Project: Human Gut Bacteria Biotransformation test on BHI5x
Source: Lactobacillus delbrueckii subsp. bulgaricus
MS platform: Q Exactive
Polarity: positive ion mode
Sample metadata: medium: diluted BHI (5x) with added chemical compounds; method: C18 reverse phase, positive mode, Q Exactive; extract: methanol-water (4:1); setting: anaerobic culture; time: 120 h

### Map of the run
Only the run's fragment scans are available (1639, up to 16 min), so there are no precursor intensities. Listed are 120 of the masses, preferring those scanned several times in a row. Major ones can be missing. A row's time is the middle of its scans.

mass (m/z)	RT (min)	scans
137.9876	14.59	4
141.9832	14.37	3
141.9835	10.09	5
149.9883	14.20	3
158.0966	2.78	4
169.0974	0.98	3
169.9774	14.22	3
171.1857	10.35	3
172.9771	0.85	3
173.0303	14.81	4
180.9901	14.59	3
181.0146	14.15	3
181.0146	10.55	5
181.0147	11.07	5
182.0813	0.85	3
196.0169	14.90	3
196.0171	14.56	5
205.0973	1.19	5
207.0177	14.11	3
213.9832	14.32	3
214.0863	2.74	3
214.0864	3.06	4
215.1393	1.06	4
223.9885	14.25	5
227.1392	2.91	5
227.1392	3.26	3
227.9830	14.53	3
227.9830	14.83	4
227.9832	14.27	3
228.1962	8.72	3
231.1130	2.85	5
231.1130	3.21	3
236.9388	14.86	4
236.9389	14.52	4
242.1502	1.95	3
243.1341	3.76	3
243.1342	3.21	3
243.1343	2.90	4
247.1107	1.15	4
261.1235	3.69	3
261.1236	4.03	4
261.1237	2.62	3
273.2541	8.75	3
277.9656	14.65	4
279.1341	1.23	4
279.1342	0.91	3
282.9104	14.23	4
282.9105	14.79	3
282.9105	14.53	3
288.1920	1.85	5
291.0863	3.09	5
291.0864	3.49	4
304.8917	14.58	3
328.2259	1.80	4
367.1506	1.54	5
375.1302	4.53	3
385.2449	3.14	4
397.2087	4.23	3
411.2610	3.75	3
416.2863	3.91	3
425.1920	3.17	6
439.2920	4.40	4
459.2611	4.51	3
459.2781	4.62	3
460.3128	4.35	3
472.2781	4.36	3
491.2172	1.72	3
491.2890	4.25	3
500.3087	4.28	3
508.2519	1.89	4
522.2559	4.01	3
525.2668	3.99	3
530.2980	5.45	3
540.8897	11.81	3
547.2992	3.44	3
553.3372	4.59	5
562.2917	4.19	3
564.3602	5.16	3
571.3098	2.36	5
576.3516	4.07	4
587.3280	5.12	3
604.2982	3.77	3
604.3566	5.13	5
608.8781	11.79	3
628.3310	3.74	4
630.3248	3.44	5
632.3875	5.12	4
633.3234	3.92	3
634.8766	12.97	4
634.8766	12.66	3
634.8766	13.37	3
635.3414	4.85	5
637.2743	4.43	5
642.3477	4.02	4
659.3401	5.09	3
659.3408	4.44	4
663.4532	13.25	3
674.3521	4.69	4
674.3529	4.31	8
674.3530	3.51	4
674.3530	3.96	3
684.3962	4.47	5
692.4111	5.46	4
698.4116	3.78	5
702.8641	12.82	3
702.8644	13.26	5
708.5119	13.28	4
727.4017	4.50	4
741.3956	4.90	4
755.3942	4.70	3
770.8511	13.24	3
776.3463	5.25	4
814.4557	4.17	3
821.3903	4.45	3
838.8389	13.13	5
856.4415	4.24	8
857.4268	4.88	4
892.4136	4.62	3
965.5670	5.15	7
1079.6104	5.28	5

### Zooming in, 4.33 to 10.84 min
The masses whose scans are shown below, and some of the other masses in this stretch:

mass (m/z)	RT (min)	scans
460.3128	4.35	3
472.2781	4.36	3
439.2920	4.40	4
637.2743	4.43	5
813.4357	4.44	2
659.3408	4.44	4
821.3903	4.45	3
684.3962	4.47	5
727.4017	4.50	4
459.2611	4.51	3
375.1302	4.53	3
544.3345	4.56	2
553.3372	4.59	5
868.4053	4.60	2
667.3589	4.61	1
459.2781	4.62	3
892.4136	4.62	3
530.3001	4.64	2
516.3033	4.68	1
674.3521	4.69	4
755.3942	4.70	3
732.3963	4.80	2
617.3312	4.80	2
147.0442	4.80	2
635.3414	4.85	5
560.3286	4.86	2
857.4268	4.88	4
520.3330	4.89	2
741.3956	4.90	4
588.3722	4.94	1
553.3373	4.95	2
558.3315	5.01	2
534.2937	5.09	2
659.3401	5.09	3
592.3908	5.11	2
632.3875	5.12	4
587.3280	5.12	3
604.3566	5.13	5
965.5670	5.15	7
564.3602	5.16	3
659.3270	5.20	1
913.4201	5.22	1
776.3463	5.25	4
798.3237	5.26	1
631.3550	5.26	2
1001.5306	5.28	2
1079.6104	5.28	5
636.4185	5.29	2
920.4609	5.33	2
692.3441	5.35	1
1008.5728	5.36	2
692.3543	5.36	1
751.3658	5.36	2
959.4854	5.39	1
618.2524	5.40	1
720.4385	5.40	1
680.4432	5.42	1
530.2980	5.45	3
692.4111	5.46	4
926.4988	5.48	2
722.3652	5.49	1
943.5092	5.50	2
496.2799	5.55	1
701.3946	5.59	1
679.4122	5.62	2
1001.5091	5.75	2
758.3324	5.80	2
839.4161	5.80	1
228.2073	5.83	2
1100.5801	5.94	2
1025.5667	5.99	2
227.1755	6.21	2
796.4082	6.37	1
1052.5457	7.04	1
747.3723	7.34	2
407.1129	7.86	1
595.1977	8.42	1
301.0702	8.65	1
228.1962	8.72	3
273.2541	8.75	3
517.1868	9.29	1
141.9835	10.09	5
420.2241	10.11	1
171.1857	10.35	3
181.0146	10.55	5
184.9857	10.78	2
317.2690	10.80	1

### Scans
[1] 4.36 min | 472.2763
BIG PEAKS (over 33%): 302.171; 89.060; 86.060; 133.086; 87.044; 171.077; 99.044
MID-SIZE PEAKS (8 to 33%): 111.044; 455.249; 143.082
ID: C21H38N5O7+; most likely C21H37N5O7 as [M+H]+. No structure assigned. Likely class: Carboxylic acids and derivatives. A better scan would help confirm this.
Fragment ions:
- 455.249 = C21H35N4O7+ (NH3 lost)
- 302.171 = C13H24N3O5+ (C8H14N2O2 lost)
- 171.077 = C7H11N2O3+
- 143.082 = C6H11N2O2+
- 133.086 = C6H13O3+
- 111.044 = C6H7O2+
- 99.044 = C5H7O2+
- 89.060 = C4H9O2+
- 87.044 = C4H7O2+
- 86.060 = C4H8NO+

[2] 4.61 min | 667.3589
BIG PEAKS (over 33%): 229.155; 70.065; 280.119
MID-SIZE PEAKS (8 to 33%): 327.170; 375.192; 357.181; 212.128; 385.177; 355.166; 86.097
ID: Tentative composition C32H51N4O11+.
Fragment ions:
- 385.177 = C21H25N2O5+
- 375.192 = C20H27N2O5+
- 357.181 = C20H25N2O4+
- 355.166 = C20H23N2O4+
- 327.170 = C19H23N2O3+
- 280.119 = C14H18NO5+
- 229.155 = C11H21N2O3+
- 212.128 = C11H18NO3+
- 86.097 = C5H12N+
- 70.065 = C4H8N+

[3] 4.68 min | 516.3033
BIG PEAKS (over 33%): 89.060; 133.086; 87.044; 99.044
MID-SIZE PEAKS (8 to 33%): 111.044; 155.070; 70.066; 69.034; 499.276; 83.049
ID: Tentative composition C22H46NO12+.
Chance of each structure for C22H42O12 [M+NH4]+:
- OCCOCCOCCOCCOC1COC2C(OCCOCCOCCOCCO)COC12: 28%
- O=C(CCCCC(=O)OCCOCCOCCOCCO)OCCOCCOCCOCCO: 6%
- OCCOCCOCCOCCOCCOC1COC2C(OCCOCCOCCO)COC12 (in silico): 3%
- other: 63%
Fragment ions:
- 499.276 = C22H43O12+ (NH3 lost)
- 155.070 = C8H11O3+
- 133.086 = C6H13O3+
- 111.044 = C6H7O2+
- 99.044 = C5H7O2+
- 89.060 = C4H9O2+
- 87.044 = C4H7O2+
- 83.049 = C5H7O+
- 69.034 = C4H5O+

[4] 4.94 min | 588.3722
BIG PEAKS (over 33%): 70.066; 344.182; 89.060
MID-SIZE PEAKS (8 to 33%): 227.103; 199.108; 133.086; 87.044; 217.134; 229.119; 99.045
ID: Small ions: 133.086 C6H13O3+, 99.045 C5H7O2+, 89.060 C4H9O2+, 87.044 C4H7O2+, 70.066 C4H8N+.

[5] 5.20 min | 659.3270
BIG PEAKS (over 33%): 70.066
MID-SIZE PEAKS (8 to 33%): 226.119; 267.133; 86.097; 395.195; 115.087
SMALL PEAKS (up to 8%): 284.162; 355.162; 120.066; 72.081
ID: Small ions: 115.087 C5H11N2O+, 86.097 C5H12N+, 70.066 C4H8N+.

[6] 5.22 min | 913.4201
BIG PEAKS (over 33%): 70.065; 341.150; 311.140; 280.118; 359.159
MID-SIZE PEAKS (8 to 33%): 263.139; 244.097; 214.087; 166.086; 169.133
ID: Tentative composition C44H61N6O15+.
Fragment ions:
- 341.150 = C19H21N2O4+
- 311.140 = C18H19N2O3+
- 280.118 = C14H18NO5+
- 263.139 = C14H19N2O3+
- 244.097 = C14H14NO3+
- 214.087 = C13H12NO2+
- 169.133 = C9H17N2O+
- 166.086 = C9H12NO2+
- 70.065 = C4H8N+

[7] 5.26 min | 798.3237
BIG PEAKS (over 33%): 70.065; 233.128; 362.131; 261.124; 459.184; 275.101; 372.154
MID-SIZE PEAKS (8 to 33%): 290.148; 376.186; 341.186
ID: Small ions: 70.065 C4H8N+.

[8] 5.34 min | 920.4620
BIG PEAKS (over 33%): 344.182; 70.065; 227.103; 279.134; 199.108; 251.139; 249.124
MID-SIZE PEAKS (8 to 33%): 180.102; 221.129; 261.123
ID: Small ions: 70.065 C4H8N+.

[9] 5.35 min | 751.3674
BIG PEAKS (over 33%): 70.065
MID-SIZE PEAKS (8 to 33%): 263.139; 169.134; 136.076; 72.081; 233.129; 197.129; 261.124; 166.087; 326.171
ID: [M+H]+ of C38H50N6O10; a weak lead is CC(C)C(NC(=O)C1CCCN1C(=O)C(N)Cc1ccc(O)cc1)C(=O)NC(CCC(=O)O)C(=O)N1CCCC1C(=O)NC(Cc1ccccc1)C(=O)O or something close to it. Likely class: Carboxylic acids and derivatives.
Fragment ions:
- 326.171 = C15H24N3O5+
- 263.139 = C14H19N2O3+
- 261.124 = C14H17N2O3+
- 233.129 = C13H17N2O2+
- 197.129 = C10H17N2O2+
- 169.134 = C9H17N2O+
- 166.087 = C9H12NO2+
- 136.076 = C8H10NO+
- 72.081 = C4H10N+
- 70.065 = C4H8N+

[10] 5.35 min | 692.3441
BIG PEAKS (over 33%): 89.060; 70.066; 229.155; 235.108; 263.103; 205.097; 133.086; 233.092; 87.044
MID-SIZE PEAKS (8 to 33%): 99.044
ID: Small ions: 133.086 C6H13O3+, 99.044 C5H7O2+, 89.060 C4H9O2+, 87.044 C4H7O2+, 70.066 C4H8N+.

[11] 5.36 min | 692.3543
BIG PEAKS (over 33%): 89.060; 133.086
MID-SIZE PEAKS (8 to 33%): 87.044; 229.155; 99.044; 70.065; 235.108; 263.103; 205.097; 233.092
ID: Formula candidates: C38H50N3O9+ 0.17. Small ions: 133.086 C6H13O3+, 99.044 C5H7O2+, 89.060 C4H9O2+, 87.044 C4H7O2+, 70.065 C4H8N+.

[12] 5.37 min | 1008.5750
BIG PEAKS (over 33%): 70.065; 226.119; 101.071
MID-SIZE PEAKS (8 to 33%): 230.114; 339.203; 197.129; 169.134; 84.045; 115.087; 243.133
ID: [M+H]+ of C46H77N11O14; a weak lead is CCC(C)C(NC(=O)C(CCC(=O)O)NC(=O)C(CC(C)C)NC(=O)C(CCC(N)=O)NC(=O)C1CCCN1C(=O)C(N)C(C)C)C(=O)NC(C(=O)N1CCCC1C(=O)NC(CC(N)=O)C(=O)O)C(C)C or something close to it.
Chance of each structure for C46H77N11O14 [M+H]+:
- CCC(C)C(NC(=O)C(CCC(=O)O)NC(=O)C(CC(C)C)NC(=O)C(CCC(N)=O)NC(=O)C1CCCN1C(=O)C(N)C(C)C)C(=O)NC(C(=O)N1CCCC1C(=O)NC(CC(N)=O)C(=O)O)C(C)C: 24%
- other: 76%
Fragment ions:
- 230.114 = C9H16N3O4+
- 226.119 = C10H16N3O3+
- 197.129 = C10H17N2O2+
- 169.134 = C9H17N2O+
- 115.087 = C5H11N2O+
- 101.071 = C4H9N2O+
- 84.045 = C4H6NO+
- 70.065 = C4H8N+

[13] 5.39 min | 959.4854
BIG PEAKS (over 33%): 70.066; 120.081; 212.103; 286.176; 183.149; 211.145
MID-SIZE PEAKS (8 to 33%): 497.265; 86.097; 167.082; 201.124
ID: C44H67N10O14+; most likely C44H66N10O14 as [M+H]+. No structure assigned.
Fragment ions:
- 286.176 = C13H24N3O4+
- 212.103 = C9H14N3O3+
- 211.145 = C11H19N2O2+
- 201.124 = C9H17N2O3+
- 183.149 = C10H19N2O+
- 167.082 = C8H11N2O2+
- 120.081 = C8H10N+
- 86.097 = C5H12N+
- 70.066 = C4H8N+

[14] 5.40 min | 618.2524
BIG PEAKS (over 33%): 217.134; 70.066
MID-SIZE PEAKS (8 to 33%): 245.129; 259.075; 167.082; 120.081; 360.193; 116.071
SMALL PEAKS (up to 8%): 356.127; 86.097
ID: Small ions: 167.082 C8H11N2O2+, 120.081 C8H10N+, 116.071 C5H10NO2+, 86.097 C5H12N+, 70.066 C4H8N+.

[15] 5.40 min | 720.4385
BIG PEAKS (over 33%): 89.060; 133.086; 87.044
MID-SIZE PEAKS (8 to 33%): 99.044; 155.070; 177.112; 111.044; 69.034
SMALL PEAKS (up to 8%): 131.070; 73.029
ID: Formula candidates: C32H66NO16+ 0.55. Top candidate: [M+NH4]+ of C32H62O16. If C32H66NO16+: peaks explained: 177.112 C8H17O4+, 155.070 C8H11O3+, 133.086 C6H13O3+, 131.070 C6H11O3+, 111.044 C6H7O2+, 99.044 C5H7O2+, 89.060 C4H9O2+, 87.044 C4H7O2+, 73.029 C3H5O2+, 69.034 C4H5O+.

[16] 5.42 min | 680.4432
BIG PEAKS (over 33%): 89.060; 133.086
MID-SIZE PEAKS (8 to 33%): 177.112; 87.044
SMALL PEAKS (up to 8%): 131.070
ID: C30H66NO15+; most likely C30H62O15 as [M+NH4]+. No structure assigned. Likely class: Organooxygen compounds.
Chance of each structure for C30H62O15 [M+NH4]+:
- CCOCCOCCOCCOCCOCCOCCOCCOCCOCCOCCOCCOCCOCCOCCO: 43%
- OCCOCCOCCOCCOCCOCCOCCCCOCCOCCOCCOCCOCCOCCOCCO: 17%
- other: 40%
Fragment ions:
- 177.112 = C8H17O4+
- 133.086 = C6H13O3+
- 131.070 = C6H11O3+
- 89.060 = C4H9O2+
- 87.044 = C4H7O2+

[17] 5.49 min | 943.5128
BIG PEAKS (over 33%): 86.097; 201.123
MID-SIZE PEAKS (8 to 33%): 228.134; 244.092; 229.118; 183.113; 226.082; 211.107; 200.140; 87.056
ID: Tentative composition C41H71N10O15+.
Fragment ions:
- 244.092 = C9H14N3O5+
- 229.118 = C10H17N2O4+
- 228.134 = C10H18N3O3+
- 226.082 = C9H12N3O4+
- 211.107 = C10H15N2O3+
- 201.123 = C9H17N2O3+
- 200.140 = C9H18N3O2+
- 183.113 = C9H15N2O2+
- 87.056 = C3H7N2O+
- 86.097 = C5H12N+

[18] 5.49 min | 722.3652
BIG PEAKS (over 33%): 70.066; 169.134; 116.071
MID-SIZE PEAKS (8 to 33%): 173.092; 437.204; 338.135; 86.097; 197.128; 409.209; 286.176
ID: Formula candidates: C39H52N3O10+ 0.14. Small ions: 173.092 C7H13N2O3+, 169.134 C9H17N2O+, 116.071 C5H10NO2+, 86.097 C5H12N+, 70.066 C4H8N+.

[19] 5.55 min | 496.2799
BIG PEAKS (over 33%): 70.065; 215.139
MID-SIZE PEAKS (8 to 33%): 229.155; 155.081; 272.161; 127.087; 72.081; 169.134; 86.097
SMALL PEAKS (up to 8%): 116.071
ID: Small ions: 169.134 C9H17N2O+, 127.087 C6H11N2O+, 116.071 C5H10NO2+, 86.097 C5H12N+, 72.081 C4H10N+, 70.065 C4H8N+.

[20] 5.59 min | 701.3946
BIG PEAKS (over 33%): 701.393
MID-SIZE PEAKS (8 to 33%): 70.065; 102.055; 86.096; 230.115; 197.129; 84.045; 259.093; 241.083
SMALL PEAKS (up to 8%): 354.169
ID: Small ions: 102.055 C4H8NO2+, 86.096 C5H12N+, 84.045 C4H6NO+, 70.065 C4H8N+.

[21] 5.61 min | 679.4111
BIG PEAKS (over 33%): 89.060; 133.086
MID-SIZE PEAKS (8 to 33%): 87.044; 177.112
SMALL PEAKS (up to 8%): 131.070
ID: Likely HO-PEG15-OH, OCCOCCOCCOCCOCCOCCOCCOCCOCCOCCOCCOCCOCCOCCOCCO (C30H62O16, [M+H]+). Likely class: Organooxygen compounds.
Chance of each structure for C30H62O16 [M+H]+:
- HO-PEG15-OH, OCCOCCOCCOCCOCCOCCOCCOCCOCCOCCOCCOCCOCCOCCOCCO: 86%
- other: 14%
Fragment ions:
- 177.112 = C8H17O4+ (*CCOCCOCCOCCO)
- 133.086 = C6H13O3+ (*CCOCCOCCO)
- 89.060 = C4H9O2+ (*CCOCCO)
- 87.044 = C4H7O2+

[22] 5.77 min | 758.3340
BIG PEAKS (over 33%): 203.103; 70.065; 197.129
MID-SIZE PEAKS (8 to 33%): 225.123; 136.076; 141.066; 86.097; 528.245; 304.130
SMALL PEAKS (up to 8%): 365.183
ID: Small ions: 141.066 C6H9N2O2+, 136.076 C8H10NO+, 86.097 C5H12N+, 70.065 C4H8N+.

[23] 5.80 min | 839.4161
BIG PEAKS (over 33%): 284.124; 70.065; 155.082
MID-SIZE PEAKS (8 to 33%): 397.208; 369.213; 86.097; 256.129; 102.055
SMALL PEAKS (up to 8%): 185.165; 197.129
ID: Small ions: 155.082 C7H11N2O2+, 102.055 C4H8NO2+, 86.097 C5H12N+, 70.065 C4H8N+.

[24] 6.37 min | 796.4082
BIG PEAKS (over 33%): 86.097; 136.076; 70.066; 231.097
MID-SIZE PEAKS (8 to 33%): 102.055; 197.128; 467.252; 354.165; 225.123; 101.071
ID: Small ions: 136.076 C8H10NO+, 102.055 C4H8NO2+, 101.071 C4H9N2O+, 86.097 C5H12N+, 70.066 C4H8N+.

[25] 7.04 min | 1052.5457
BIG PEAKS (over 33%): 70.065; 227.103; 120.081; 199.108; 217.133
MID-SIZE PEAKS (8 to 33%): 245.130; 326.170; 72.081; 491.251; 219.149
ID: [M+H]+ of C55H73N9O12; a weak lead is CC(NC(=O)C(NC(=O)C(N)Cc1ccccc1)C(C)C)C(=O)N1CCCC1C(=O)NC(Cc1ccccc1)C(=O)N1CCCC1C(=O)NC(CCC(=O)O)C(=O)NC(C(=O)NC(Cc1ccccc1)C(=O)O)C(C)C or something close to it. Likely class: Carboxylic acids and derivatives.
Fragment ions:
- 227.103 = C10H15N2O4+
- 219.149 = C13H19N2O+
- 217.133 = C13H17N2O+
- 199.108 = C9H15N2O3+
- 120.081 = C8H10N+
- 72.081 = C4H10N+
- 70.065 = C4H8N+

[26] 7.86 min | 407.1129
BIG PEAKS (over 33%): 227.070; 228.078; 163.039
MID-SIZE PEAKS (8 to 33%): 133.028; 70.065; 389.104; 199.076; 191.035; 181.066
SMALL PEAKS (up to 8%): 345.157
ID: Small ions: 70.065 C4H8N+.

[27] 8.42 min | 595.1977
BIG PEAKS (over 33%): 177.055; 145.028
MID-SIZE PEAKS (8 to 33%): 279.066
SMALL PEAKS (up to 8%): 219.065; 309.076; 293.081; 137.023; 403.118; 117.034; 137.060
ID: Formula candidates: C35H31O9+ 0.50; C23H35N2O16+ 0.36.

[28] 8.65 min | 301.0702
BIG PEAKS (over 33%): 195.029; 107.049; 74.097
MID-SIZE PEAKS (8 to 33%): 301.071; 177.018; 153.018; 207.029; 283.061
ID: Formula candidates: C11H14ClN4O4+ 0.10. Precursor loses H2O to 283.061. Small ions: 107.049 C7H7O+, 74.097 C4H12N+.

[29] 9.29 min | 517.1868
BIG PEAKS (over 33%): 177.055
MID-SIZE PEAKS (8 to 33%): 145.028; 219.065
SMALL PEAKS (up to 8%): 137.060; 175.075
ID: Tentative composition C30H29O8+.
Fragment ions:
- 219.065 = C12H11O4+
- 177.055 = C10H9O3+
- 145.028 = C9H5O2+
- 137.060 = C8H9O2+

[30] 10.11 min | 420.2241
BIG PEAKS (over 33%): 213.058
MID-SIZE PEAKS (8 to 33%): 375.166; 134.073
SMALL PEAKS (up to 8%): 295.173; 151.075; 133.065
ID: Formula candidates: C20H38NO4S2+ 0.15. Precursor loses C2H7N to 375.166.

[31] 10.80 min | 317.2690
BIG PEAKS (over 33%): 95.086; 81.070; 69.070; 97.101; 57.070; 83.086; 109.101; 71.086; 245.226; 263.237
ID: [M+H]+ of C18H36O4; probably 9,10-Dihydroxystearic acid, CCCCCCCCC(O)C(O)CCCCCCCC(=O)O or a near isomer. Likely class: Fatty Acyls.
Fragment ions:
- 263.237 = C18H31O+ (3 H2O lost)
- 245.226 = C18H29+
- 109.101 = C8H13+
- 97.101 = C7H13+
- 95.086 = C7H11+
- 83.086 = C6H11+
- 81.070 = C6H9+
- 71.086 = C5H11+
- 69.070 = C5H9+
- 57.070 = C4H9+

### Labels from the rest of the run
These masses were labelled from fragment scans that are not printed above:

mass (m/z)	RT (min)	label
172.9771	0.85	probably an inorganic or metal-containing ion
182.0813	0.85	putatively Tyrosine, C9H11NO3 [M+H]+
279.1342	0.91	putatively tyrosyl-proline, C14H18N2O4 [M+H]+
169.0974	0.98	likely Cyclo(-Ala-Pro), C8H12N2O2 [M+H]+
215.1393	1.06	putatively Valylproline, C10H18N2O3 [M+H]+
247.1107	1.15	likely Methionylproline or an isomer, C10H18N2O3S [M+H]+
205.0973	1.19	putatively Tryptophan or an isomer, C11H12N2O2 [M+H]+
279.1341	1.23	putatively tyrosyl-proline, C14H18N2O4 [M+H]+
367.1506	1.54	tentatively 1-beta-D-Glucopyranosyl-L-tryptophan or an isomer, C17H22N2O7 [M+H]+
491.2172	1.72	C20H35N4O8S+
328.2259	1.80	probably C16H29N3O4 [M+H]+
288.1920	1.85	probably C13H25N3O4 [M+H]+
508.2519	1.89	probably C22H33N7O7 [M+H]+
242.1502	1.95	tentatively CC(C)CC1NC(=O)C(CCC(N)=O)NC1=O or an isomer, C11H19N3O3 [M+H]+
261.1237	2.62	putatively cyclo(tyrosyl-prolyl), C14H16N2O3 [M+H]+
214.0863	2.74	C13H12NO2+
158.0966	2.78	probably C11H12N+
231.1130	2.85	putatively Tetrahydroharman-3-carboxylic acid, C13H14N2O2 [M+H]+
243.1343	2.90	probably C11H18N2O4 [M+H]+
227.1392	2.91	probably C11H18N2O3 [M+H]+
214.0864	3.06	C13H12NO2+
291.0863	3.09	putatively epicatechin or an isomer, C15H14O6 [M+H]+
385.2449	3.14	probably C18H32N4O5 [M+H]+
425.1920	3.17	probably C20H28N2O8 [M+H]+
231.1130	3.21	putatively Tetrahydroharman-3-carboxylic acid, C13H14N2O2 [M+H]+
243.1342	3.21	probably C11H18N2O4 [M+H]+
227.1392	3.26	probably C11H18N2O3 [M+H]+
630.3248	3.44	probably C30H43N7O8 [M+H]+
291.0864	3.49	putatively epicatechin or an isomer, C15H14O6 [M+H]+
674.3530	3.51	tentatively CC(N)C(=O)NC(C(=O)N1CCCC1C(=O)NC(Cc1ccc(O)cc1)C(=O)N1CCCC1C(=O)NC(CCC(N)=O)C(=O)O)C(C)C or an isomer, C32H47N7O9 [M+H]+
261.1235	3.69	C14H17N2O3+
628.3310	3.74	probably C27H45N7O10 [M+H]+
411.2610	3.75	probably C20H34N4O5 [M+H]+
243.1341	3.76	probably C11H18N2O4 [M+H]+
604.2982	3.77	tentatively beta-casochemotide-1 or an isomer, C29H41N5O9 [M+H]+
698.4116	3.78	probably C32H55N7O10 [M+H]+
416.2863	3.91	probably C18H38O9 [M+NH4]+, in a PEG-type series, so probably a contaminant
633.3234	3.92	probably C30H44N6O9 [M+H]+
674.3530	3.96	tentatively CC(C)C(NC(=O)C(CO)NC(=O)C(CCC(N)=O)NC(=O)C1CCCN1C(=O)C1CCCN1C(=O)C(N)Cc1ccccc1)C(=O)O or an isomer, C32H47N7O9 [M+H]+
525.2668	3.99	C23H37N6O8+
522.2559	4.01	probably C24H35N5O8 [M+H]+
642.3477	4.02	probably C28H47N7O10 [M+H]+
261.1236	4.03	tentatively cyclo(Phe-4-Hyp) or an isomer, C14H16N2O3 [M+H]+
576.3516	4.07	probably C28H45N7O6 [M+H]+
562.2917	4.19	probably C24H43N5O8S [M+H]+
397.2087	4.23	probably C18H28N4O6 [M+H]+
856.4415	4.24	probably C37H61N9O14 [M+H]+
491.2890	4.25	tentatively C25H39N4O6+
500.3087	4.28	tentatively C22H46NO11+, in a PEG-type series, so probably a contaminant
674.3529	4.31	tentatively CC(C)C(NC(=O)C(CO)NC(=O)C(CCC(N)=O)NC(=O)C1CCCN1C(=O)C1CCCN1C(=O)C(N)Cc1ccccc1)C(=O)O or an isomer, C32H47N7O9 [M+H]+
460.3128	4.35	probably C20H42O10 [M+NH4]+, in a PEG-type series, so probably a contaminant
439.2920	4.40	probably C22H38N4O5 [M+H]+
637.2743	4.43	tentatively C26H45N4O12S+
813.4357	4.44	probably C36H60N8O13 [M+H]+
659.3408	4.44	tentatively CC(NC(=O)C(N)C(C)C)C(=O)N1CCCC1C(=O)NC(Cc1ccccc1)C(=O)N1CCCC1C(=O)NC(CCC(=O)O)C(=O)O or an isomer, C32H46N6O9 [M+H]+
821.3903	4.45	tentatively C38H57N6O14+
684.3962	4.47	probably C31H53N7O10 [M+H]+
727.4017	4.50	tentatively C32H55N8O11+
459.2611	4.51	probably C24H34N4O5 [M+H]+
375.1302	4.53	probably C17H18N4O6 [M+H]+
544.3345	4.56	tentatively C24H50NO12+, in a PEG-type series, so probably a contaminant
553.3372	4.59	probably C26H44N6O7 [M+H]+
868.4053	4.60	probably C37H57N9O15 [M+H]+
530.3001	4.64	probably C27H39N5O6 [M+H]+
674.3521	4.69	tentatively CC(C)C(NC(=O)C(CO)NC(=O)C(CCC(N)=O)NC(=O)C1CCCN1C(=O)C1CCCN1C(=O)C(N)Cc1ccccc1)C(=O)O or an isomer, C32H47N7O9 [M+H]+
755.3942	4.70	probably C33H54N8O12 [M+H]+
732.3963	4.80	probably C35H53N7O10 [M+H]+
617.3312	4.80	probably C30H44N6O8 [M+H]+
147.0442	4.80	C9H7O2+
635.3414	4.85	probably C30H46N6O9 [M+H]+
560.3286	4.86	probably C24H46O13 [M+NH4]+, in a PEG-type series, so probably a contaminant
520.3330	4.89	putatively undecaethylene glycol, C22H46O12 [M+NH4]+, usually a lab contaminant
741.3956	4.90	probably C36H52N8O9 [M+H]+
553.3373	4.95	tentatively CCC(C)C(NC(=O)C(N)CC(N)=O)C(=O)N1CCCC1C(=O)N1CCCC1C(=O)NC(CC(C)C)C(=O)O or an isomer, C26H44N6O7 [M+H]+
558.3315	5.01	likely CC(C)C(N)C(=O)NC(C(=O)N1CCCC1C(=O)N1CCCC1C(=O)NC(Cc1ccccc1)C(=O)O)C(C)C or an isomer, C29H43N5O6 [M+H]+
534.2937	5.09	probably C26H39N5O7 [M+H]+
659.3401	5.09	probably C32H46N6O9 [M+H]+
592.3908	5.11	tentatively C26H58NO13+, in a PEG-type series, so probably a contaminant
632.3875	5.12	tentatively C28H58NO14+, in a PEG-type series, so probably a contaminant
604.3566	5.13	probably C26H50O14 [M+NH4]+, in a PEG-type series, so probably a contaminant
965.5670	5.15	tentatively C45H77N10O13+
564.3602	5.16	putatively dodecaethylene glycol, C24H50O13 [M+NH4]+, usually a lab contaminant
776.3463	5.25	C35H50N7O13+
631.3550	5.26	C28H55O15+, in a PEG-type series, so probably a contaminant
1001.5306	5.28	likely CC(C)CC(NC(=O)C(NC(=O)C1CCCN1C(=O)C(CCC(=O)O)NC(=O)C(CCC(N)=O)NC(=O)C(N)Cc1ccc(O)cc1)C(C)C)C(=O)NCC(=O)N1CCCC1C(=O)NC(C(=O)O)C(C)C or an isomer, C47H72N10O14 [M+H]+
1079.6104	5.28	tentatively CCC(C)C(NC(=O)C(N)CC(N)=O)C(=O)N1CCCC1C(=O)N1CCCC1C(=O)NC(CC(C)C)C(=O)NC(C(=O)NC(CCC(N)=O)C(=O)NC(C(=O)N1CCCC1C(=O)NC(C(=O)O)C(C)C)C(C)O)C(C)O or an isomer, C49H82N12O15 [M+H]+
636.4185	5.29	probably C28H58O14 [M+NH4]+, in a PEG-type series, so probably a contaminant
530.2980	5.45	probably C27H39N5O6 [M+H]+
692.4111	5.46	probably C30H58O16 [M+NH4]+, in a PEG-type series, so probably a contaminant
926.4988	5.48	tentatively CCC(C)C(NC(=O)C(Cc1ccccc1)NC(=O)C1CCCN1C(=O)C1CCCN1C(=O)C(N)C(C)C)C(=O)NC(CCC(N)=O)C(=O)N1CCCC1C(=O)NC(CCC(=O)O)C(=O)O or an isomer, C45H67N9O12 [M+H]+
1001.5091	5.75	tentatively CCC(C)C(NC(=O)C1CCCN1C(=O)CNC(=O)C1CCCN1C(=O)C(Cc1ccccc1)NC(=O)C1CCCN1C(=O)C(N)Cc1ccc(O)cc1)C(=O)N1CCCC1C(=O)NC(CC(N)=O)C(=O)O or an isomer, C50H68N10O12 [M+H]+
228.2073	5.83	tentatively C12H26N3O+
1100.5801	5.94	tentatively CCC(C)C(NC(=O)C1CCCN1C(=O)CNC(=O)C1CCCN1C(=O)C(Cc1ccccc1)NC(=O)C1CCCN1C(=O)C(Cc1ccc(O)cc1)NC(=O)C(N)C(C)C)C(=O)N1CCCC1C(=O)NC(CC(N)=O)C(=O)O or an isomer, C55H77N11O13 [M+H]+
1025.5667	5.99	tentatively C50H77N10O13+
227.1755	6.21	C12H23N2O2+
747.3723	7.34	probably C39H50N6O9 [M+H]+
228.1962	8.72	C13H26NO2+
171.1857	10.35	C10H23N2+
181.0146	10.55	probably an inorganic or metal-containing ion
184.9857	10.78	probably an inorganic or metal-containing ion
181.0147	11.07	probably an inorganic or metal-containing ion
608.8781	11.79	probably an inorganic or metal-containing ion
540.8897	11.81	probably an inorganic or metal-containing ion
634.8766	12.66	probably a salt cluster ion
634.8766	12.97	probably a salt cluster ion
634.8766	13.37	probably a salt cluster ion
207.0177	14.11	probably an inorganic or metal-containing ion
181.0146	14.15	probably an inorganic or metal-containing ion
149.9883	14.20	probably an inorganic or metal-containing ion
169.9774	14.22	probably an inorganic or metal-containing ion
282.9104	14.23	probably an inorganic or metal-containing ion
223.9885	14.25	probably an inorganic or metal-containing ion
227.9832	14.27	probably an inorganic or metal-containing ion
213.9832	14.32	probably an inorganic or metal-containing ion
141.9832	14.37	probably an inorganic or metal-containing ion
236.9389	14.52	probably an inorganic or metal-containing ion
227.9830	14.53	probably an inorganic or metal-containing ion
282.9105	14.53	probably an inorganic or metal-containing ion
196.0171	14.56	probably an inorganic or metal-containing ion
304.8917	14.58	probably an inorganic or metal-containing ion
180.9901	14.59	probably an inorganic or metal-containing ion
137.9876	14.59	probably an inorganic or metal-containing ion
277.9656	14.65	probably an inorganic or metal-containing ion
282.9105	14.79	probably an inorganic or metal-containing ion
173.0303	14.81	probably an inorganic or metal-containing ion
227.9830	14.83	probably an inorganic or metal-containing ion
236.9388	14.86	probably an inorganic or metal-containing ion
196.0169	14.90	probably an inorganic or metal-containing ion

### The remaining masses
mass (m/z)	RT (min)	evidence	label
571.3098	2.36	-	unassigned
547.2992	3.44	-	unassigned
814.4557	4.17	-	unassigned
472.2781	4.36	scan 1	probably C21H37N5O7 [M+H]+
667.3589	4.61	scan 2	tentatively C32H51N4O11+
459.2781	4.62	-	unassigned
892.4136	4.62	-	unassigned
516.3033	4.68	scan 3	tentatively C22H46NO12+, in a PEG-type series, so probably a contaminant
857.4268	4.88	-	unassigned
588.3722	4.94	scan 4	unassigned
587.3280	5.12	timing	probably [M+H]+ of the molecule that gives 604.3566 (C26H50O14), in a PEG-type series, so probably a contaminant
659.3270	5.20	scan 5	unassigned
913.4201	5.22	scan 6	tentatively C44H61N6O15+
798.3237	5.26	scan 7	unassigned
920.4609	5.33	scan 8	unassigned
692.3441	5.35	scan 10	unassigned
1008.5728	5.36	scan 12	tentatively CCC(C)C(NC(=O)C(CCC(=O)O)NC(=O)C(CC(C)C)NC(=O)C(CCC(N)=O)NC(=O)C1CCCN1C(=O)C(N)C(C)C)C(=O)NC(C(=O)N1CCCC1C(=O)NC(CC(N)=O)C(=O)O)C(C)C or an isomer, C46H77N11O14 [M+H]+
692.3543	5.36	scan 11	unassigned
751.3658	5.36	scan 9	tentatively CC(C)C(NC(=O)C1CCCN1C(=O)C(N)Cc1ccc(O)cc1)C(=O)NC(CCC(=O)O)C(=O)N1CCCC1C(=O)NC(Cc1ccccc1)C(=O)O or an isomer, C38H50N6O10 [M+H]+
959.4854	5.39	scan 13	probably C44H66N10O14 [M+H]+
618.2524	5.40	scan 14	unassigned
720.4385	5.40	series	likely a PEG-type polymer or detergent, one of a series with steps of C2H4O
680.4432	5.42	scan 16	probably C30H62O15 [M+NH4]+, in a PEG-type series, so probably a contaminant
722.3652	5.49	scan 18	unassigned
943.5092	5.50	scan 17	tentatively C41H71N10O15+
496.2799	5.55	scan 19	unassigned
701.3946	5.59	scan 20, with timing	probably [M+Na]+ of the molecule that gives 679.4122 (likely HO-PEG15-OH), usually a lab contaminant
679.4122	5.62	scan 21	likely HO-PEG15-OH, C30H62O16 [M+H]+, usually a lab contaminant
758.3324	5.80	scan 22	unassigned
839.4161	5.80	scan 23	unassigned
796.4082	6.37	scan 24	unassigned
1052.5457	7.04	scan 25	tentatively CC(NC(=O)C(NC(=O)C(N)Cc1ccccc1)C(C)C)C(=O)N1CCCC1C(=O)NC(Cc1ccccc1)C(=O)N1CCCC1C(=O)NC(CCC(=O)O)C(=O)NC(C(=O)NC(Cc1ccccc1)C(=O)O)C(C)C or an isomer, C55H73N9O12 [M+H]+
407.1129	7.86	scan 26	unassigned
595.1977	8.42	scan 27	unassigned
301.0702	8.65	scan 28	unassigned
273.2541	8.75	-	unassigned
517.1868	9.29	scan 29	tentatively C30H29O8+
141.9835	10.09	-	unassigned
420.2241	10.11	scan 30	unassigned
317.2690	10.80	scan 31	likely 9,10-Dihydroxystearic acid or an isomer, C18H36O4 [M+H]+
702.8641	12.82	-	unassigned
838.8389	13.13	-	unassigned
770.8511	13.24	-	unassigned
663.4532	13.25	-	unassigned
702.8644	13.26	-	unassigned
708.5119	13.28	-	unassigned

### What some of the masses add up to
- At 5.13 min, 2 masses probably come from one molecule, C26H50O14, in a PEG-type series, so probably a contaminant: 604.3566 [M+NH4]+ and 587.3280 [M+H]+.
- At 5.62 min, 2 masses probably come from one molecule, likely HO-PEG15-OH (C30H62O16), usually a lab contaminant: 679.4122 [M+H]+ and 701.3946 [M+Na]+.